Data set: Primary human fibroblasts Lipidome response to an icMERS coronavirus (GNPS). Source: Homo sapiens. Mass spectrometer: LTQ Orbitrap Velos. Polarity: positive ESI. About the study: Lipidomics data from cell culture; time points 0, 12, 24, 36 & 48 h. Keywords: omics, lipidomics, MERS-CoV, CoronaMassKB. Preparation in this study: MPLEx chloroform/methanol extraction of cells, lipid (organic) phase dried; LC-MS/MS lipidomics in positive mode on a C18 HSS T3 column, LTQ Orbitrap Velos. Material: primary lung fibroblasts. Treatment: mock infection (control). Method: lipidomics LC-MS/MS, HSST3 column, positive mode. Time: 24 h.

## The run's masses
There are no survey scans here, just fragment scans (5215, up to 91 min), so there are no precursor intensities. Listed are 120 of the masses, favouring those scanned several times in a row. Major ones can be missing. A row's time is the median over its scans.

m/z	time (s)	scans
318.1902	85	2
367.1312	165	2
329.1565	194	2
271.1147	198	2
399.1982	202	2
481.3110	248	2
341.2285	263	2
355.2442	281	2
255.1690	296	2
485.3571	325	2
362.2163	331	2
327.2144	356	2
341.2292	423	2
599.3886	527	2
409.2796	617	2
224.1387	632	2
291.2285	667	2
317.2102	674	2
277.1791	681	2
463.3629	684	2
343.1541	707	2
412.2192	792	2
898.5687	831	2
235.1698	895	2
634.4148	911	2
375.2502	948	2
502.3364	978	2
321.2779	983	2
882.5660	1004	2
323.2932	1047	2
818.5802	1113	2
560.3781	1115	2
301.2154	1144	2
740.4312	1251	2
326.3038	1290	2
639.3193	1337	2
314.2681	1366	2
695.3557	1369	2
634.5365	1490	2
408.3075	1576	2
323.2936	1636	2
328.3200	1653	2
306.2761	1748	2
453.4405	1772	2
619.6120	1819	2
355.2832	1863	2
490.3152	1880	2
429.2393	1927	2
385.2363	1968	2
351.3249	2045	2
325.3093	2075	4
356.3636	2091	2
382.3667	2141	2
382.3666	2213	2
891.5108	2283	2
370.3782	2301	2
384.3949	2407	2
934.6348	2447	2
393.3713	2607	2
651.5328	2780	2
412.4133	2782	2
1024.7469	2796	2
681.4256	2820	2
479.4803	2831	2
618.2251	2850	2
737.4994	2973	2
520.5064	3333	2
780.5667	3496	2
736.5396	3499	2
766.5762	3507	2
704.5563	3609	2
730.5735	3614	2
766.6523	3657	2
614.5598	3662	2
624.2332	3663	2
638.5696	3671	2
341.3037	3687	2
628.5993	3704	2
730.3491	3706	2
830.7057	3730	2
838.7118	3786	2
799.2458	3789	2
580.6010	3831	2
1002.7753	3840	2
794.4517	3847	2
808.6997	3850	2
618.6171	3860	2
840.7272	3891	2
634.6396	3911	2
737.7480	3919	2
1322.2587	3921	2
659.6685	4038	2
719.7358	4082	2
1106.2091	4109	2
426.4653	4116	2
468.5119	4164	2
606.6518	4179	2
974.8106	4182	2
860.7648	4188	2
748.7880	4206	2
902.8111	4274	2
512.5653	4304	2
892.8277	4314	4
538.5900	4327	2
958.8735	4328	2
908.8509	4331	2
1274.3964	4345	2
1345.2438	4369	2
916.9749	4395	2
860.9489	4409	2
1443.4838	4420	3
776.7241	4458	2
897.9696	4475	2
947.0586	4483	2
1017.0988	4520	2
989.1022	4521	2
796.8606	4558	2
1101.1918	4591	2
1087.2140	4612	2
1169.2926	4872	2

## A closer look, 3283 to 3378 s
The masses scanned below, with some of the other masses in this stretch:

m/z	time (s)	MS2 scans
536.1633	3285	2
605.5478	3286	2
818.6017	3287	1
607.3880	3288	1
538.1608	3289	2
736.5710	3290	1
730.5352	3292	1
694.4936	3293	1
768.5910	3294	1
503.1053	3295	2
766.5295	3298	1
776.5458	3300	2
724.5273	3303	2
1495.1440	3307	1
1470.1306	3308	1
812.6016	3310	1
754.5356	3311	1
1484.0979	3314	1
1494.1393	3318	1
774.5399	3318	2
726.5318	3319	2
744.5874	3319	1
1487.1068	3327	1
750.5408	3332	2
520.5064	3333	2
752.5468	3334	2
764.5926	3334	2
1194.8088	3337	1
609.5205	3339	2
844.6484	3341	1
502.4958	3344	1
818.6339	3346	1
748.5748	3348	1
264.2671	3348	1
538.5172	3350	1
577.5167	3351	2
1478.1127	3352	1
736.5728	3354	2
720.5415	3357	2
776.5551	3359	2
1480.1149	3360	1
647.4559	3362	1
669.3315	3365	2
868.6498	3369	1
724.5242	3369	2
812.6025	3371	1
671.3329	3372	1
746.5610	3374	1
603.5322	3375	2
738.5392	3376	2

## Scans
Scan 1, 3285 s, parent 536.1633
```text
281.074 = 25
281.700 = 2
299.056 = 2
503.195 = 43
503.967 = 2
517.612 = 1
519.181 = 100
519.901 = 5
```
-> Reads as siloxane background ion. This scan alone may not settle the call. Estimated probability 0.93.

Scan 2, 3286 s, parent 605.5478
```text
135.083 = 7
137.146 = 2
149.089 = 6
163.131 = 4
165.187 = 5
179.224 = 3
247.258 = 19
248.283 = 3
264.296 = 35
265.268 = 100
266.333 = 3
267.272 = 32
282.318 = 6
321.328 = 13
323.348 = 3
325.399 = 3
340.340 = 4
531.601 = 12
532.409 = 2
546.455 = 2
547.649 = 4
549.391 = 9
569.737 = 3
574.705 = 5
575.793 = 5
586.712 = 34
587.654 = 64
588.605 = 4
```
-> Ion formula C39H73O4+; adduct and structure open. This scan alone may not settle the call. Much of the strong signal is not assigned to this ion.

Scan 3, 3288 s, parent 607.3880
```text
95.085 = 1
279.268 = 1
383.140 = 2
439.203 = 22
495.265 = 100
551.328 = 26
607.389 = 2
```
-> C38H56O4P+; most likely C38H55O4P as [M+H]+. No structure assigned. Estimated probability 0.88. Likely class: Organic phosphoric acids and derivatives.
Peak formulas, by exact mass: 607.389 C38H56O4P+ (precursor); 551.328 C34H48O4P+; 495.265 C30H40O4P+; 439.203 C26H32O4P+
Chance of each structure for C38H55O4P [M+H]+: CC(C)(C)c1ccc(OP(=O)(Oc2ccc(C(C)(C)C)cc2C(C)(C)C)Oc2ccc(C(C)(C)C)cc2C(C)(C)C)cc1 (in silico): 0.16; (2-tert-butylphenyl) bis(2,4-ditert-butylphenyl) phosphate, CC(C)(C)c1ccc(OP(=O)(Oc2ccccc2C(C)(C)C)Oc2ccc(C(C)(C)C)cc2C(C)(C)C)c(C(C)(C)C)c1: 0.04; other: 0.80

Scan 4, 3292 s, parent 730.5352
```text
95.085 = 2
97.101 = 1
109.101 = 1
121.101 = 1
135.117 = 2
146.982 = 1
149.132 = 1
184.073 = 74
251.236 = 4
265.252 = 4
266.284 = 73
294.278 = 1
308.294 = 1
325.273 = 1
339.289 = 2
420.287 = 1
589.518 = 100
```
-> Ion formula C40H77NO8P+; adduct and structure open. Estimated probability 0.99. Likely class: Glycerophospholipids.
Peak formulas, by exact mass: 589.518 C38H69O4+; 266.284 C18H36N+; 184.073 C5H15NO4P+

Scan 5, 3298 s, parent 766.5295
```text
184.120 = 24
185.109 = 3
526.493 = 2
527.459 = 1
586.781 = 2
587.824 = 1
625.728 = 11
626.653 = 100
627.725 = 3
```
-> Ion formula probably C43H75NO8P+. The selected precursor is its M+2 isotope peak.

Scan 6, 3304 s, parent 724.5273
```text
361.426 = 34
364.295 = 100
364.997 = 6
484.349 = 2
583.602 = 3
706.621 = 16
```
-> Ion formula C41H75NO7P+; adduct and structure open. Estimated probability 0.98. Likely class: Glycerophospholipids. This scan alone may not settle the call.
Peak formulas, by exact mass: 364.295 C19H43NO3P+

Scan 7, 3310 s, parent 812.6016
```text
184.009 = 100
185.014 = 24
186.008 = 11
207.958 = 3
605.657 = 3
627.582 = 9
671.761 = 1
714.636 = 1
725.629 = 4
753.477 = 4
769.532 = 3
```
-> Ion formula probably C46H85NO8P+. The selected precursor is its M+2 isotope peak.

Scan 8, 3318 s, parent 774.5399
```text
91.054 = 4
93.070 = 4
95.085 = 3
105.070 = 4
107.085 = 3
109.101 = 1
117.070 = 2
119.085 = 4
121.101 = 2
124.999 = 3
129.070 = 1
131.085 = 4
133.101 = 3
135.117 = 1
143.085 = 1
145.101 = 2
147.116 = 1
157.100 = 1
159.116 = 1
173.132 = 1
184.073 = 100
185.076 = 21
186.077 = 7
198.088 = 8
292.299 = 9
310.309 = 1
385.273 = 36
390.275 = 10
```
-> Ion formula C45H77NO7P+; adduct and structure open. Estimated probability 0.99.
Peak formulas, by exact mass: 390.275 C20H41NO4P+; 385.273 C25H37O3+; 292.299 C20H38N+; 198.088 C6H17NO4P+; 184.073 C5H15NO4P+; 119.085 C9H11+; 93.070 C7H9+; 91.054 C7H7+

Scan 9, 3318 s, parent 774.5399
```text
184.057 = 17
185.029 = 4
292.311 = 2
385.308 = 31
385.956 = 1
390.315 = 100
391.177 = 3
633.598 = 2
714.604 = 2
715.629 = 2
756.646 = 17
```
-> Ion formula C45H77NO7P+; adduct and structure open. Estimated probability 0.96. Likely class: Glycerophospholipids. This scan alone may not settle the call.
Peak formulas, by exact mass: 390.315 C28H40N+; 385.308 C26H41O2+

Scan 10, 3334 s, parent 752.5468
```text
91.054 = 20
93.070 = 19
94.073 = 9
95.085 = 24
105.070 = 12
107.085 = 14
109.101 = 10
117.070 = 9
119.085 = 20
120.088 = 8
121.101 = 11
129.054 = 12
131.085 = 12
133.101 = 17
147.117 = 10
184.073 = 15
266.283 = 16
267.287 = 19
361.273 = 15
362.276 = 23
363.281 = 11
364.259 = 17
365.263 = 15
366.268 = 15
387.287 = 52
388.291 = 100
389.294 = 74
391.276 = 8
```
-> Ion formula probably C43H77NO7P+. Estimated probability 0.87. Likely class: Glycerophospholipids. The selected precursor is its M+2 isotope peak.

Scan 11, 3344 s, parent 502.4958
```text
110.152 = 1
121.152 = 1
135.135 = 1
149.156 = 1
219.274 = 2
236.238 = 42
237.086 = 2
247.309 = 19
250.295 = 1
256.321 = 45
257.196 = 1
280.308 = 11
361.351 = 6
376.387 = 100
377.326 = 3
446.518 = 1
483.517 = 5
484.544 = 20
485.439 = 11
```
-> Ion formula probably C34H64NO+. This scan alone may not settle the call. Much of the strong signal is not assigned to this ion.

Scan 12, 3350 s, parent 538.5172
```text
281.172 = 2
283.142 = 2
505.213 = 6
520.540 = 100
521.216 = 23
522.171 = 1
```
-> Ion formula probably C34H68NO3+. Much of the strong signal is not assigned to this ion.

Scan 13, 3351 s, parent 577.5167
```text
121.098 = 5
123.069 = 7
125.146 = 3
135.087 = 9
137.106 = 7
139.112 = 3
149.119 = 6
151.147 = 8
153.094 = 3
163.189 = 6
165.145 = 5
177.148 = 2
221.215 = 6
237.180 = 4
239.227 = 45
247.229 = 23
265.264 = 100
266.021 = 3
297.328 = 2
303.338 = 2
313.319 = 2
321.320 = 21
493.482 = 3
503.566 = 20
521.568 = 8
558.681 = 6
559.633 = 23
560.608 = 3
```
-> Ion formula C37H69O4+; adduct and structure open. This scan alone may not settle the call. Much of the strong signal is not assigned to this ion.

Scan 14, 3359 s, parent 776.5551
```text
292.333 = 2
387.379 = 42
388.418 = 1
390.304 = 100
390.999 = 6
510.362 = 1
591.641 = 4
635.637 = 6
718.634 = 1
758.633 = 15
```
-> Ion formula C45H79NO7P+; adduct and structure open. Estimated probability 0.98. Likely class: Glycerophospholipids. This scan alone may not settle the call.

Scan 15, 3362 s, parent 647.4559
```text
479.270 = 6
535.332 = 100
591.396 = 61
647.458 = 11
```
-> Likely Irgafos 168, CC(C)(C)c1ccc(OP(Oc2ccc(C(C)(C)C)cc2C(C)(C)C)Oc2ccc(C(C)(C)C)cc2C(C)(C)C)c(C(C)(C)C)c1 or a close isomer (C42H63O3P, [M+H]+). Estimated probability 0.72. Likely class: Benzene and substituted derivatives.
Peak formulas, by exact mass: 647.458 C42H64O3P+ (precursor); 591.396 C38H56O3P+; 535.332 C34H48O3P+; 479.270 C30H40O3P+
Chance of each structure for C42H63O3P [M+H]+: Irgafos 168, CC(C)(C)c1ccc(OP(Oc2ccc(C(C)(C)C)cc2C(C)(C)C)Oc2ccc(C(C)(C)C)cc2C(C)(C)C)c(C(C)(C)C)c1: 0.41; other: 0.59

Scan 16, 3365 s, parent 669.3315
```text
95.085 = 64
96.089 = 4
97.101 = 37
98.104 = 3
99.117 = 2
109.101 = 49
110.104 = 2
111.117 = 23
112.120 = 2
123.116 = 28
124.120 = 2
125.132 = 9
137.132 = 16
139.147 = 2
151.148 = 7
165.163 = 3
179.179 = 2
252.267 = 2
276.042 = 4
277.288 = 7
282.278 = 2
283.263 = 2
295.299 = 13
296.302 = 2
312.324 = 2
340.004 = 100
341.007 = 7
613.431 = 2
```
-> Low-mass fragments fit 151.148 C11H19+, 137.132 C10H17+, 125.132 C9H17+, 123.116 C9H15+, 111.117 C8H15+, 109.101 C8H13+, 97.101 C7H13+, 95.085 C7H11+. No formula scored well. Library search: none.

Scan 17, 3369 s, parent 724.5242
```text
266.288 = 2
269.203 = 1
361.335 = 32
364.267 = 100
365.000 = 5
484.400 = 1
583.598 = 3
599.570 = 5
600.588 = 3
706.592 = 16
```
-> Ion formula probably C41H75NO7P+. This scan alone may not settle the call.

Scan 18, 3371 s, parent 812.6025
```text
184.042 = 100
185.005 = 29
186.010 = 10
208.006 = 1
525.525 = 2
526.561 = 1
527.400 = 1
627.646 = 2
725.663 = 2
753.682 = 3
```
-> Ion formula probably C46H85NO8P+. The selected precursor is its M+2 isotope peak.

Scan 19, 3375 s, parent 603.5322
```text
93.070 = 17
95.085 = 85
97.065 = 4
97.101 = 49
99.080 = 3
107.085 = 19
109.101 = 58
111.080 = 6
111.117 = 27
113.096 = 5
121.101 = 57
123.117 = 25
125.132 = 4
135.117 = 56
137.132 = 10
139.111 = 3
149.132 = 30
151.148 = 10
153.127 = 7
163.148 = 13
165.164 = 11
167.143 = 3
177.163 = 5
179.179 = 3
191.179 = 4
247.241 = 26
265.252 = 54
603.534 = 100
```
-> Ion formula C39H71O4+; adduct and structure open. Estimated probability 1.00. Likely class: Glycerolipids.
Peak formulas, by exact mass: 603.534 C39H71O4+ (precursor); 265.252 C18H33O+; 247.241 C18H31+; 191.179 C14H23+; 177.163 C13H21+; 165.164 C12H21+; 163.148 C12H19+; 153.127 C10H17O+; 151.148 C11H19+; 149.132 C11H17+; 137.132 C10H17+; 135.117 C10H15+; 125.132 C9H17+; 123.117 C9H15+; 121.101 C9H13+; 113.096 C7H13O+; 111.117 C8H15+; 111.080 C7H11O+; 109.101 C8H13+; 107.085 C8H11+; 97.101 C7H13+; 97.065 C6H9O+; 95.085 C7H11+; 93.070 C7H9+

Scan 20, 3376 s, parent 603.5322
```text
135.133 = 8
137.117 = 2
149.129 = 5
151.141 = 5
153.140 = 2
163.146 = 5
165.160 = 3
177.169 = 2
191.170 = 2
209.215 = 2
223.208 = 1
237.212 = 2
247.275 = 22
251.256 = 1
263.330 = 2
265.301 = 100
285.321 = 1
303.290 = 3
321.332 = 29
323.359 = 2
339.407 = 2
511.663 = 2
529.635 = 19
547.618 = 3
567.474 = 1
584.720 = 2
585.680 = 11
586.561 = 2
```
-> Ion formula probably C39H71O4+. Much of the strong signal is not assigned to this ion.

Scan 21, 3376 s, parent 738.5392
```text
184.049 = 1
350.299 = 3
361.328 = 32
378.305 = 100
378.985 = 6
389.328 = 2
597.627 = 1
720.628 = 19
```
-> Ion formula C42H77NO7P+; adduct and structure open. Estimated probability 0.98. Likely class: Glycerophospholipids. This scan alone may not settle the call.

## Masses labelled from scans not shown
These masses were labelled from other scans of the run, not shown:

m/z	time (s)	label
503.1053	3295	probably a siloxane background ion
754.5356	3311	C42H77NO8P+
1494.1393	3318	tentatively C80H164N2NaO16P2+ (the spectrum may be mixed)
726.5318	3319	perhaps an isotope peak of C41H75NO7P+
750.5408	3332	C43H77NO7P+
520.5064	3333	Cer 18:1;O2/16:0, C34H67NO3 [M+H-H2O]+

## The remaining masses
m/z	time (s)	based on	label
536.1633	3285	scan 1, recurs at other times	probably a siloxane background ion (perhaps background, or a peak's tail)
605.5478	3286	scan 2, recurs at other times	probably C39H73O4+ (the spectrum may be mixed) (perhaps background, or a peak's tail)
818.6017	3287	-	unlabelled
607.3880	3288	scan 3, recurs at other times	probably C38H55O4P [M+H]+ (perhaps background, or a peak's tail)
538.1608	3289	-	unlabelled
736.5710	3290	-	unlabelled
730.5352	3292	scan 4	C40H77NO8P+
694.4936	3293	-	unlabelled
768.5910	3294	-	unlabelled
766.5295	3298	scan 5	perhaps an isotope peak of C43H75NO8P+
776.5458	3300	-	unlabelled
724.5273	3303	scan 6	probably C41H75NO7P+
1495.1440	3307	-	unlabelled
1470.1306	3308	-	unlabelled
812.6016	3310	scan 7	perhaps an isotope peak of C46H85NO8P+
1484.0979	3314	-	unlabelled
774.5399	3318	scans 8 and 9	C45H77NO7P+
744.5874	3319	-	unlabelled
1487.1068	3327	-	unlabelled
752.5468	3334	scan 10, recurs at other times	perhaps an isotope peak of C43H77NO7P+ (perhaps background, or a peak's tail)
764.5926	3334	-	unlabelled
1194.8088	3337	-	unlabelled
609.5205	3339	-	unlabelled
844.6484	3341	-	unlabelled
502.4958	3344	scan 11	tentatively C34H64NO+ (the spectrum may be mixed)
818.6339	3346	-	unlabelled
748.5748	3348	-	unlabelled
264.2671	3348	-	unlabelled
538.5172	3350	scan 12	tentatively C34H68NO3+ (the spectrum may be mixed)
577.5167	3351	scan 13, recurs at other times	probably C37H69O4+ (the spectrum may be mixed) (perhaps background, or a peak's tail)
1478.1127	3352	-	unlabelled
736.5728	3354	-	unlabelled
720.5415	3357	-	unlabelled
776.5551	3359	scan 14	probably C45H79NO7P+
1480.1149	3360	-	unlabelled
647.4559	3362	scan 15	likely Irgafos 168 or an isomer, C42H63O3P [M+H]+, usually a lab contaminant
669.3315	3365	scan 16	unlabelled
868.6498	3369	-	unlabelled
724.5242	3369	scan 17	tentatively C41H75NO7P+
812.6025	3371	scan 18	perhaps an isotope peak of C46H85NO8P+
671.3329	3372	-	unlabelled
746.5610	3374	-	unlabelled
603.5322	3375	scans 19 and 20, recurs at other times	C39H71O4+ (perhaps background, or a peak's tail)
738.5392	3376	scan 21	probably C42H77NO7P+